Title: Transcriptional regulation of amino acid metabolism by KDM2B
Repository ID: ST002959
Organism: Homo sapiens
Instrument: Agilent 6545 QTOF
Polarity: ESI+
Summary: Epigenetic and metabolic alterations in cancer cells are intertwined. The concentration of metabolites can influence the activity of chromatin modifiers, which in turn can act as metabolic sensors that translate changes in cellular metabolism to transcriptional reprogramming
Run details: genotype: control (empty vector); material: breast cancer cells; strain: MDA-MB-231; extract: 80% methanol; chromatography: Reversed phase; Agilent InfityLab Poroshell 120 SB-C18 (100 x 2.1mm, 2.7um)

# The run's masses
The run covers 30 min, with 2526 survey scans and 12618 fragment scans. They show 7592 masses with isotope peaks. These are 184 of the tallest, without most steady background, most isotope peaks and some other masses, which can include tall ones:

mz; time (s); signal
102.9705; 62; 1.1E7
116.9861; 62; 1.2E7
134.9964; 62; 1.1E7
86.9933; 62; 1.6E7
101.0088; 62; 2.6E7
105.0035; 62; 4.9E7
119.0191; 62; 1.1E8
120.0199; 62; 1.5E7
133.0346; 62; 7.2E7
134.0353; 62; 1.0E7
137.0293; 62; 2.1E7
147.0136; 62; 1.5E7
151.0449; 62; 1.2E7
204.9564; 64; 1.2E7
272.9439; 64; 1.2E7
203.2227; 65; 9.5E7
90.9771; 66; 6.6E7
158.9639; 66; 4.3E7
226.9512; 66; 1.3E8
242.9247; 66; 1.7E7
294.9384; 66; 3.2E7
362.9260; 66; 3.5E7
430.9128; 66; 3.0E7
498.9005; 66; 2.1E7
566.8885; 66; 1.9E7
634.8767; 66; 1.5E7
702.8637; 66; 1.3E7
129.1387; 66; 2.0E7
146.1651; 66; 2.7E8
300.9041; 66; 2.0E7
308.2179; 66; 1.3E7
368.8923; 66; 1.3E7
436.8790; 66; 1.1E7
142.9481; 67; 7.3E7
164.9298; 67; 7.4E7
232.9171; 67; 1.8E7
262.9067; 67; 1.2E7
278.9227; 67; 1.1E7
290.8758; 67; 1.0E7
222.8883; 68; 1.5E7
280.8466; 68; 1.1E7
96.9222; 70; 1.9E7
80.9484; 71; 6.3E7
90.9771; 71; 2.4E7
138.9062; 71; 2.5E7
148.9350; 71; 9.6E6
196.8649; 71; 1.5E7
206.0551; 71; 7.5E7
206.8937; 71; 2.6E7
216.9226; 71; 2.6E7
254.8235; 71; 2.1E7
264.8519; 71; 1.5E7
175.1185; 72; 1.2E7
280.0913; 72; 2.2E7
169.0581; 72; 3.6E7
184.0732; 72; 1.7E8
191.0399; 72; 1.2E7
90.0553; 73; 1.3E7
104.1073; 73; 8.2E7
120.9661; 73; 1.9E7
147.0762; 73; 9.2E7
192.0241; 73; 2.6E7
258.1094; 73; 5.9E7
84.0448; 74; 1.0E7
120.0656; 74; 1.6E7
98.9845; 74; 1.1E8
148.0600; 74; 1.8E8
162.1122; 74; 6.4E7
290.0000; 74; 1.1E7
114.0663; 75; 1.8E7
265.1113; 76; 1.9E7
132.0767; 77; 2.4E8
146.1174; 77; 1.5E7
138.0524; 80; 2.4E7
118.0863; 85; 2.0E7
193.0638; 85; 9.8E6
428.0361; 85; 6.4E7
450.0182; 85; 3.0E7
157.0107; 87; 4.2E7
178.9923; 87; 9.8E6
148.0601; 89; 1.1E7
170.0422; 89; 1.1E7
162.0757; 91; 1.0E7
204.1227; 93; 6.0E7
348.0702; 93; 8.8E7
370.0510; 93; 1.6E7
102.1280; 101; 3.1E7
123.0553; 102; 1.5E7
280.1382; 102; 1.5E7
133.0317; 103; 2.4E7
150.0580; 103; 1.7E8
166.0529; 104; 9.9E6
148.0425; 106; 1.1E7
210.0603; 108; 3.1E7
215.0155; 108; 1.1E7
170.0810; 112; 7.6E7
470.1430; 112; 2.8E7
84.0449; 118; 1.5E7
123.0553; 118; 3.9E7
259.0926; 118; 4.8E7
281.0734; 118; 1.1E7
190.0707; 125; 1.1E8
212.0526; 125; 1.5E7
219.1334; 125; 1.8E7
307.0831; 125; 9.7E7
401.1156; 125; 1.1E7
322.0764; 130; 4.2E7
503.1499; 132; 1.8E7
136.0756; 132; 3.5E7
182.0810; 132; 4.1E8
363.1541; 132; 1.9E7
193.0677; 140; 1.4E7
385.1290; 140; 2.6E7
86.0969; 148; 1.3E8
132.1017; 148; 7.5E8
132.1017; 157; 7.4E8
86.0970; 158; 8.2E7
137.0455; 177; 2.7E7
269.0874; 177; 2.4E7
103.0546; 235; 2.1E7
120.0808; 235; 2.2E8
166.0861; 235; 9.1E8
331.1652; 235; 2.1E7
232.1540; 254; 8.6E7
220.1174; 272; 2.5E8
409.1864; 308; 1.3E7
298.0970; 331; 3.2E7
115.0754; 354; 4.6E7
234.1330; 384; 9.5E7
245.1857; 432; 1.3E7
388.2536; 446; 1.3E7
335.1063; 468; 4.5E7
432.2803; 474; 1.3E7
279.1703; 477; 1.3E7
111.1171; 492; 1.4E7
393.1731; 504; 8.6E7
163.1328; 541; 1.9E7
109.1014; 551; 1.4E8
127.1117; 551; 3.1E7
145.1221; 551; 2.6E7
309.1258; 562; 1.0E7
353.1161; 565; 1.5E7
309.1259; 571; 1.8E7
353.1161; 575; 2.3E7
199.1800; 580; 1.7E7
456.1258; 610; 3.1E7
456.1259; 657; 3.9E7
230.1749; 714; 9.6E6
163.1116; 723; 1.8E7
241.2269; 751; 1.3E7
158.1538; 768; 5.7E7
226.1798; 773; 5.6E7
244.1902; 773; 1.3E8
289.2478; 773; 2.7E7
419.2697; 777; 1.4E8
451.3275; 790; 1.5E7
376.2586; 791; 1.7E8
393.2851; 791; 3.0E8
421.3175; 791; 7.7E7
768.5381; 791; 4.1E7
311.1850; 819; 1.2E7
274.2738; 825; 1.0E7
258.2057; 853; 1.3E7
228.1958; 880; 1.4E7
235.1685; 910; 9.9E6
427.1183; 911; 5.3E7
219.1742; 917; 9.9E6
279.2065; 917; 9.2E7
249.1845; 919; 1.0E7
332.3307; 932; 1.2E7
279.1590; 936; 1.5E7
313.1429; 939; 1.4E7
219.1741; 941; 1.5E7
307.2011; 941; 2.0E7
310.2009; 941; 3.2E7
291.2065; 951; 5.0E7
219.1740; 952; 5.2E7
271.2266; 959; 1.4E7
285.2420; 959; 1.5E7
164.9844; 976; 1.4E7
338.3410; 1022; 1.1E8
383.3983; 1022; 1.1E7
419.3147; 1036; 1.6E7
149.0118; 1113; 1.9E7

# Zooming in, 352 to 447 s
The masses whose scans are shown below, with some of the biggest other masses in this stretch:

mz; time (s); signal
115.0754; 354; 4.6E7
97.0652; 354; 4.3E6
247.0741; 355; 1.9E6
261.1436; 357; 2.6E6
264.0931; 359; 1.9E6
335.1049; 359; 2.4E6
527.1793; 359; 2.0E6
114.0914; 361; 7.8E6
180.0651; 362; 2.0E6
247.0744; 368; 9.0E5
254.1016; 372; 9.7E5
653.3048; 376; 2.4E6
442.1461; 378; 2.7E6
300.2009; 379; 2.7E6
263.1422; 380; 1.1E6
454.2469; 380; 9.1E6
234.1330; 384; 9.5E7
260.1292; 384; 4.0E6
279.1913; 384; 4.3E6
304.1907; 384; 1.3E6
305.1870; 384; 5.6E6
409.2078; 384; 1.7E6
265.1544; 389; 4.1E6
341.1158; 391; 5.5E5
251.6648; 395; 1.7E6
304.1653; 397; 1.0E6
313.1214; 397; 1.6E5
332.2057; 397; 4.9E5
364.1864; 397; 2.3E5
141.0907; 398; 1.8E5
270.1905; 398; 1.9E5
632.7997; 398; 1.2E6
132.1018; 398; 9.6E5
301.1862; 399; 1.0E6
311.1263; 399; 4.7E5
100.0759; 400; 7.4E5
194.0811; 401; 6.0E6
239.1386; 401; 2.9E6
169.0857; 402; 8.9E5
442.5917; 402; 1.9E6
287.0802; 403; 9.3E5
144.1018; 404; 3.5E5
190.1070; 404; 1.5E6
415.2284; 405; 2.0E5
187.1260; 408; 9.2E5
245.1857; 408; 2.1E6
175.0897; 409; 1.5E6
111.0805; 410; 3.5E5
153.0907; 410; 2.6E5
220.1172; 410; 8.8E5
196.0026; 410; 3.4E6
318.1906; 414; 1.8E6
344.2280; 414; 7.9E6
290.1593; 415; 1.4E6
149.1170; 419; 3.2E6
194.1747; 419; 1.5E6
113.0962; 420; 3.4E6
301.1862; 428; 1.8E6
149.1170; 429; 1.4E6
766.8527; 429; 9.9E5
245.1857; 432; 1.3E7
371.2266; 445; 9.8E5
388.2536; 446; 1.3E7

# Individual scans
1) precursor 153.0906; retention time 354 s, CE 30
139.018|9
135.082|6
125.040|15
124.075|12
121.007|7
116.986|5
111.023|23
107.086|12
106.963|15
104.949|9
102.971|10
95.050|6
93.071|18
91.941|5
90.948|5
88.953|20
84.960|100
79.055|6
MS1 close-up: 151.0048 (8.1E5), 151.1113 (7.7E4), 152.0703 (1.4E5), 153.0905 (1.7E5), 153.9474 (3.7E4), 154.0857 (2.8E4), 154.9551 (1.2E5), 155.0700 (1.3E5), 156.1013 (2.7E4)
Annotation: Likely formula C9H12O2 ([M+H]+, ion C9H13O2+). Some main peaks are unassigned, so the spectrum may be mixed.

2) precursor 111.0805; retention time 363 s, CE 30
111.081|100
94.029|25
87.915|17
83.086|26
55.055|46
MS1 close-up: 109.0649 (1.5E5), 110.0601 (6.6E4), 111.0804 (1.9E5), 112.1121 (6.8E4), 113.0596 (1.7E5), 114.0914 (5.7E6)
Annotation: Fragment formulas: 83.086 C6H11+, 55.055 C4H7+. Best ion formula, uncertain: C7H11O+.
Structure candidates for C7H10O [M+H]+, most likely first: 2-methyl-3-[(E)-prop-1-enyl]cyclopropan-1-one, CC=CC1C(=O)C1C 9%; 2,3-dimethylpenta-3,4-dienal, C=C=C(C)C(C)C=O 4%; 2,3,4-trimethylcyclobuta-1,3-dien-1-ol, CC1=C(C)C(O)=C1C 3%; something else 84%

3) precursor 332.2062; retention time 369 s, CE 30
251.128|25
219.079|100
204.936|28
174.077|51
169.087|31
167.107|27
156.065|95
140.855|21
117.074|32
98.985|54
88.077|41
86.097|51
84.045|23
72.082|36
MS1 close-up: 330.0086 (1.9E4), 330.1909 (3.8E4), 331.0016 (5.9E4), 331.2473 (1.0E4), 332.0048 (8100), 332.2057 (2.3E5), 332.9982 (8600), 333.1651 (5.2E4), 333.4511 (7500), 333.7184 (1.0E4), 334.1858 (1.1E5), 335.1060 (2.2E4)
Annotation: Fragments with one fitting formula: 174.077 C7H12NO4+, 169.087 C9H13O3+, 86.097 C5H12N+.

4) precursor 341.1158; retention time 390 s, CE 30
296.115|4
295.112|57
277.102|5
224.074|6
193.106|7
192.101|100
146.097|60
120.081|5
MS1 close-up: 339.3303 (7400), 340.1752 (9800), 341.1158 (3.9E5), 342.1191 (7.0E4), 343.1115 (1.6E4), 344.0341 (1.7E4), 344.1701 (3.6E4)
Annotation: Peaks explained: 295.112 C14H19N2O3S+, 277.102 C14H17N2O2S+, 224.074 C11H14NO2S+, 146.097 C10H12N+, 120.081 C8H10N+. Likely formula C15H20N2O5S ([M+H]+, ion C15H21N2O5S+). Class: Carboxylic acids and derivatives.
Structure candidates for C15H20N2O5S [M+H]+, most likely first: CC(NC(Cc1ccccc1)C(=O)O)C(=O)NC(CS)C(=O)O (in silico) 15%; CC(NC(Cc1ccccc1)C(=O)NC(CS)C(=O)O)C(=O)O (in silico) 4%; something else 81%

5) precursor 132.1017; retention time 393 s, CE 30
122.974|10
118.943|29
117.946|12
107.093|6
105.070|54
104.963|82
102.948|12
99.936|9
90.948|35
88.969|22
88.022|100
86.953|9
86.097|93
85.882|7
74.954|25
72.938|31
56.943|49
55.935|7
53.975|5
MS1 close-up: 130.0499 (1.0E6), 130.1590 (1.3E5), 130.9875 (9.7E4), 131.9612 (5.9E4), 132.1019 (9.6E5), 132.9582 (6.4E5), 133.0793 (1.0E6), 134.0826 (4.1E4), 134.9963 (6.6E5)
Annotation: The ion is C6H14NO2+. Some main peaks are unassigned, so the spectrum may be mixed.

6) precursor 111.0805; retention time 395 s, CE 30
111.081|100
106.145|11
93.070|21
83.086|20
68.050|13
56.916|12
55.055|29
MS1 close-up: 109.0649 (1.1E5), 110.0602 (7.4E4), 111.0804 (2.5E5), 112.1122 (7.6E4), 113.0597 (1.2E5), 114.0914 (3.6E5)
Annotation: Likely formula C7H10O ([M+H]+, ion C7H11O+).

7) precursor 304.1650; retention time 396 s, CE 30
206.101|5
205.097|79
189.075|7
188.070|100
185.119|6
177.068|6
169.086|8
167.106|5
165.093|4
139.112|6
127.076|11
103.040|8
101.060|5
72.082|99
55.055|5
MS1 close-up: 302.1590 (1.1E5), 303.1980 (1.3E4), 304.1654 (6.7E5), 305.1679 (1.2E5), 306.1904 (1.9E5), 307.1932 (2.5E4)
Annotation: Likely Val-trp, CC(C)C(N)C(=O)NC(Cc1c[nH]c2ccccc12)C(=O)O or a close isomer (C16H21N3O3, [M+H]+). Class: Carboxylic acids and derivatives.

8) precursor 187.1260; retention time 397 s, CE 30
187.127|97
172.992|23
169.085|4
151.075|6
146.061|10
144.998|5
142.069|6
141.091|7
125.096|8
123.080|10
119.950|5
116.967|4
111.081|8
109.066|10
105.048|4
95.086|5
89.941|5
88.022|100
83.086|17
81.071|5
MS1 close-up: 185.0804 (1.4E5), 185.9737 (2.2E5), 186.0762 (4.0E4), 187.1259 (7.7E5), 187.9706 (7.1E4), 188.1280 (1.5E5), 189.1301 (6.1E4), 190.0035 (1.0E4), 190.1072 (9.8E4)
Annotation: Assigned ions: 142.069 C7H12NS+, 88.022 C3H6NS+, 83.086 C6H11+. Likely formula C9H18N2S ([M+H]+, ion C9H19N2S+).
Structure candidates for C9H18N2S [M+H]+, most likely first: 3-cyclohexyl-1,1-dimethylthiourea, CN(C)C(=S)NC1CCCCC1 45%; something else 55%

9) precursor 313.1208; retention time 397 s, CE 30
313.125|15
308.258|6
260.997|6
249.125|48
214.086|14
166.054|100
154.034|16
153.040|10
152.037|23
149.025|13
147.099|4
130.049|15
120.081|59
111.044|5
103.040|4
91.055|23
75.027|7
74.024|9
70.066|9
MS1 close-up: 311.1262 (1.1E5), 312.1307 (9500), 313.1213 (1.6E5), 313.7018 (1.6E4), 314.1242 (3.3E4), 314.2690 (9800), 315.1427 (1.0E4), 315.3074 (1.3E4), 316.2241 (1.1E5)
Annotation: Tentatively CS(=O)CCC(NC(=O)C(N)Cc1ccccc1)C(=O)O or a related isomer (C14H20N2O4S, [M+H]+). Class: Carboxylic acids and derivatives.

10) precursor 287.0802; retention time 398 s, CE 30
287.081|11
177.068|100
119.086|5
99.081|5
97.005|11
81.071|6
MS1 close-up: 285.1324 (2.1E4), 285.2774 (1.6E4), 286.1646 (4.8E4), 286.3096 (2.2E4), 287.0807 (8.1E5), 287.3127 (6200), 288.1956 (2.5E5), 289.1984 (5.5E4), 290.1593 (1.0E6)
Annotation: Likely CCC1(COP(C)(=O)OC)COP(C)(=O)OC1 (C9H20O6P2, [M+H]+). Class: Organooxygen compounds.
Structure candidates for C9H20O6P2 [M+H]+, most likely first: CCC1(COP(C)(=O)OC)COP(C)(=O)OC1 78%; something else 22%

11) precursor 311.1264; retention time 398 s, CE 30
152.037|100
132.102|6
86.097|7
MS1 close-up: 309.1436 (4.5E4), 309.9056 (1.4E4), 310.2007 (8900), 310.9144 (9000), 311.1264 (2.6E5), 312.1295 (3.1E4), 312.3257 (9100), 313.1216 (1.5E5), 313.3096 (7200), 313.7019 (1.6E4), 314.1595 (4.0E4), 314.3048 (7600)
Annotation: Likely formula C11H22N2O6S ([M+H]+, ion C11H23N2O6S+).

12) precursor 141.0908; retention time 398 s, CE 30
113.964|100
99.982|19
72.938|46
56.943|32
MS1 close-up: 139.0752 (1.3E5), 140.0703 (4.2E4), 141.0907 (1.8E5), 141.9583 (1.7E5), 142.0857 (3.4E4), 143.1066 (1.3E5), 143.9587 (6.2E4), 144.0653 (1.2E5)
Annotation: Best ion formula, uncertain: C8H13O2+. Some main peaks are unassigned, so the spectrum may be mixed.

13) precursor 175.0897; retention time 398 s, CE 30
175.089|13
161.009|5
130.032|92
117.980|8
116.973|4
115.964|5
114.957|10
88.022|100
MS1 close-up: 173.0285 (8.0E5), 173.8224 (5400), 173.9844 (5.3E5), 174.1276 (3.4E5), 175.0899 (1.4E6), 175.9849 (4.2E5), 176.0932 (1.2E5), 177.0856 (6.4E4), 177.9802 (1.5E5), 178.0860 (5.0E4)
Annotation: Assigned ions: 130.032 C5H8NOS+, 88.022 C3H6NS+. Likely formula C7H14N2OS ([M+H]+, ion C7H15N2OS+).
Structure candidates for C7H14N2OS [M+H]+, most likely first: N,N-dimethylmorpholine-4-carbothioamide, CN(C)C(=S)N1CCOCC1 37%; something else 63%

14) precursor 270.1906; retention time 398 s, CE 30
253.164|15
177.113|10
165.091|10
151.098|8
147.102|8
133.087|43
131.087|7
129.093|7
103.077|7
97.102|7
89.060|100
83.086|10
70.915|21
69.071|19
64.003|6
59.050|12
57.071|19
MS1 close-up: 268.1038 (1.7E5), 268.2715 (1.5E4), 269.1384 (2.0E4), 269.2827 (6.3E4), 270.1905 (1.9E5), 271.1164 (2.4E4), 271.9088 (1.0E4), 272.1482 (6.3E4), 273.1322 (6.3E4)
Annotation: Best ion formula, uncertain: C11H28NO6+.

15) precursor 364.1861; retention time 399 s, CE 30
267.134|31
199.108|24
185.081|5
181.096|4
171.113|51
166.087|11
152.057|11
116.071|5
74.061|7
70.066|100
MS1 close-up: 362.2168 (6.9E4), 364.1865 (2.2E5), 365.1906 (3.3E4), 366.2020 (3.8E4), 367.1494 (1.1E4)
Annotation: Likely Pro-Thr-Phe, CC(O)C(NC(=O)C1CCCN1)C(=O)NC(Cc1ccccc1)C(=O)O or a close isomer (C18H25N3O5, [M+H]+).

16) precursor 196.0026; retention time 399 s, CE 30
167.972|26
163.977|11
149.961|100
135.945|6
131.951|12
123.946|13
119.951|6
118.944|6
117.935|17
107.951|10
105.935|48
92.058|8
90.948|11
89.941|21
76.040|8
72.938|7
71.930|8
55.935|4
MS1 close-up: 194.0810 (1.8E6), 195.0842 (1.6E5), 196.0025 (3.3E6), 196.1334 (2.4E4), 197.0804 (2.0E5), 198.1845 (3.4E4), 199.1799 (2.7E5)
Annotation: Reads as inorganic or metal-containing ion.

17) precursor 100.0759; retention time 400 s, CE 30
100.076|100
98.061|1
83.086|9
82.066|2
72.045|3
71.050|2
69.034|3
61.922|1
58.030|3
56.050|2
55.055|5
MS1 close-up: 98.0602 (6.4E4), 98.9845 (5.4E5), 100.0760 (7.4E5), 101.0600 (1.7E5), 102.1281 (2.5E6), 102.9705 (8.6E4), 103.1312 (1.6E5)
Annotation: Fragment formulas: 82.066 C5H8N+, 72.045 C3H6NO+, 69.034 C4H5O+, 58.030 C2H4NO+, 56.050 C3H6N+, 55.055 C4H7+. Best ion formula, uncertain: C5H10NO+.

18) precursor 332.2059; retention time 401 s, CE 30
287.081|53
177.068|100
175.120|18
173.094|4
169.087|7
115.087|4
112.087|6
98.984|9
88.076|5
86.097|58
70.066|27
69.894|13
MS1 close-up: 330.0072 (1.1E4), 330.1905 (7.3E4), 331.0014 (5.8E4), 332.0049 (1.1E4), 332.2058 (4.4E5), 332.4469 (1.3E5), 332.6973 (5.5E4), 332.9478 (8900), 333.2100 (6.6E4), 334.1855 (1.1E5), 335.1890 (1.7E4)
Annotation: Best ion formula, uncertain: C16H30NO6+. This spectrum alone may not be enough to confirm it. Some main peaks are unassigned, so the spectrum may be mixed.

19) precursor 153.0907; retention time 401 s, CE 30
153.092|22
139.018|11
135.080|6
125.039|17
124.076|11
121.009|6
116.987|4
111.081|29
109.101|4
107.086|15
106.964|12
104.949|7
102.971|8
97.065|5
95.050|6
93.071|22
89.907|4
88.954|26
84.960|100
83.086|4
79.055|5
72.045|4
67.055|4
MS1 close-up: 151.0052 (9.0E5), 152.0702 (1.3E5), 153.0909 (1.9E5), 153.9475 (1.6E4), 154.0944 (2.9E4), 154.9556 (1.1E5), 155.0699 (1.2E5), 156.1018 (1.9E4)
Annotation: Likely formula C9H12O2 ([M+H]+, ion C9H13O2+). Some main peaks are unassigned, so the spectrum may be mixed.

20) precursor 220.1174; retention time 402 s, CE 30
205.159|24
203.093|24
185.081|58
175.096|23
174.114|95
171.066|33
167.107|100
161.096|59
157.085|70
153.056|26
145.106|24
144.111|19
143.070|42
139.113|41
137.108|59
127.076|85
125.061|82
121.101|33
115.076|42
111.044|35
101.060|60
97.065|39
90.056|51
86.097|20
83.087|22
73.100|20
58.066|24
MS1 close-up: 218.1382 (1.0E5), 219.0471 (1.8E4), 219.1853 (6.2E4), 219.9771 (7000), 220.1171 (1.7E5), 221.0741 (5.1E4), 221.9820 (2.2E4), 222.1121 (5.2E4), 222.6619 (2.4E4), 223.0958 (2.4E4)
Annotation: The ion is C9H18NO5+.

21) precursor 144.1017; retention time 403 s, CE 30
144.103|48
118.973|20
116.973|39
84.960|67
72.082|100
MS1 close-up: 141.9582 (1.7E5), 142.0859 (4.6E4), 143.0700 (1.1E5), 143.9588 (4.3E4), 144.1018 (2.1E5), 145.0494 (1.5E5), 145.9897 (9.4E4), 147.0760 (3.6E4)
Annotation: The ion is C7H14NO2+.

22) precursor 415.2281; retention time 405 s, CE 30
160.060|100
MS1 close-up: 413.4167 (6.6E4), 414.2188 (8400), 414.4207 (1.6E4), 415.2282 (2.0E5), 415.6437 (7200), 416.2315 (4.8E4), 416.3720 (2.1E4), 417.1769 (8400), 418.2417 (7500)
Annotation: Best ion formula, uncertain: C16H35N2O10+.

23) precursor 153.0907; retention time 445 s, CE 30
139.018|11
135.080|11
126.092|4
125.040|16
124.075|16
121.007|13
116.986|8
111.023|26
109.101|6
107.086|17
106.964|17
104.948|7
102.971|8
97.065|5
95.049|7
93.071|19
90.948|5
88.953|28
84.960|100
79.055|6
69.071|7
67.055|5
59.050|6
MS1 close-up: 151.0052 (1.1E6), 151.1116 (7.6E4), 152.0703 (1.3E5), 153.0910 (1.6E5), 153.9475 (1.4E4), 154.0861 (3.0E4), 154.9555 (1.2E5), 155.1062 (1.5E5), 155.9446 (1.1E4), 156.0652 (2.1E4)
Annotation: Likely formula C9H12O2 ([M+H]+, ion C9H13O2+). Some main peaks are unassigned, so the spectrum may be mixed.

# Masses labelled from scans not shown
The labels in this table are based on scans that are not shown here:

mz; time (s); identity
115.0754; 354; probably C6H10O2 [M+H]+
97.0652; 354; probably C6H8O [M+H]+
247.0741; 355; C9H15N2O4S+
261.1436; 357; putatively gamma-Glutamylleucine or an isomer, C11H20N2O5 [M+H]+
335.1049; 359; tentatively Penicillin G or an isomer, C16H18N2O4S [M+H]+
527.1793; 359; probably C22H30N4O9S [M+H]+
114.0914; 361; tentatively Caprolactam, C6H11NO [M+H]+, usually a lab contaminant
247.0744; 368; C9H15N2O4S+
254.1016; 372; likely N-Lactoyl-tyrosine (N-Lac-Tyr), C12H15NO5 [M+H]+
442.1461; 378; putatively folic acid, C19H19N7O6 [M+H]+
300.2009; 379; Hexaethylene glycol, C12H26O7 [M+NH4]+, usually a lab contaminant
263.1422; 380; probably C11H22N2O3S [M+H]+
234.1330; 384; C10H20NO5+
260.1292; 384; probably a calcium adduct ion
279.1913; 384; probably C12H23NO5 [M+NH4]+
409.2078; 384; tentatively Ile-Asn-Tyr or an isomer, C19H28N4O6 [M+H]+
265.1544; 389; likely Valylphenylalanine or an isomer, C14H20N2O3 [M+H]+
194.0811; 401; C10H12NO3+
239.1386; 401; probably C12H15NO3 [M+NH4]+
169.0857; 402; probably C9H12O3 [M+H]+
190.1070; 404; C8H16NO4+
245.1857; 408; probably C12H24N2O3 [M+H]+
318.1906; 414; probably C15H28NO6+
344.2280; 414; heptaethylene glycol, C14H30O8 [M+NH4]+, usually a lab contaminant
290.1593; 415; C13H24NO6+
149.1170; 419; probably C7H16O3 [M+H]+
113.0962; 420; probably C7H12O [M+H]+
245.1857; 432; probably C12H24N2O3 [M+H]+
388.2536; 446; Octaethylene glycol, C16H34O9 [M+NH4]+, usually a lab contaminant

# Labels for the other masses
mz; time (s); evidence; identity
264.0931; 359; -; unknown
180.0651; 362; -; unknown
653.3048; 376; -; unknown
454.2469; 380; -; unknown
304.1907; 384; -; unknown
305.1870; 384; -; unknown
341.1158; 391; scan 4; probably C15H20N2O5S [M+H]+
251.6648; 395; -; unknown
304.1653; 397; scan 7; likely Val-trp or an isomer, C16H21N3O3 [M+H]+
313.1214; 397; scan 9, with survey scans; probably an isotope peak of 311.1263, and not the ion that its scan alone suggests
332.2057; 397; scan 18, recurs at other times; tentatively C16H30NO6+ (the spectrum may be mixed) (perhaps background, or a peak's tail)
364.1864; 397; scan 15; likely Pro-Thr-Phe or an isomer, C18H25N3O5 [M+H]+
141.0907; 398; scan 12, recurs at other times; tentatively C8H13O2+ (the spectrum may be mixed) (perhaps background, or a peak's tail)
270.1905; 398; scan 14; tentatively C11H28NO6+
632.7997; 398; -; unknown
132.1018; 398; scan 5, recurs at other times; probably C6H14NO2+ (the spectrum may be mixed) (perhaps background, or a peak's tail)
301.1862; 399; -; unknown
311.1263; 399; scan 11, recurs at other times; probably C11H22N2O6S [M+H]+ (perhaps background, or a peak's tail)
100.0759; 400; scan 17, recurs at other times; tentatively C5H10NO+ (perhaps background, or a peak's tail)
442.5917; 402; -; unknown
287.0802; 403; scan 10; likely CCC1(COP(C)(=O)OC)COP(C)(=O)OC1, C9H20O6P2 [M+H]+, usually a lab contaminant
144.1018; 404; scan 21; probably C7H14NO2+
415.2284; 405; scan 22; tentatively C16H35N2O10+
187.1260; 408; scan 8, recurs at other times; probably C9H18N2S [M+H]+ (perhaps background, or a peak's tail)
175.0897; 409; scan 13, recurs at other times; probably C7H14N2OS [M+H]+ (perhaps background, or a peak's tail)
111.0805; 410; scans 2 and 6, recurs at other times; probably C7H10O [M+H]+ (perhaps background, or a peak's tail)
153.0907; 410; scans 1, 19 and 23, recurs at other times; probably C9H12O2 [M+H]+ (the spectrum may be mixed) (perhaps background, or a peak's tail)
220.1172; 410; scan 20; C9H18NO5+
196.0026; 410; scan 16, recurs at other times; probably an inorganic or metal-containing ion (perhaps background, or a peak's tail)
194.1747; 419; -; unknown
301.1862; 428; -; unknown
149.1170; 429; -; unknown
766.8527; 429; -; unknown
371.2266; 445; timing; probably [M+H]+ of the molecule that gives 388.2536 (Octaethylene glycol), usually a lab contaminant

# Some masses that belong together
- At 446 s, 2 masses probably come from one molecule, Octaethylene glycol (C16H34O9), usually a lab contaminant: 388.2536 [M+NH4]+ and 371.2266 [M+H]+.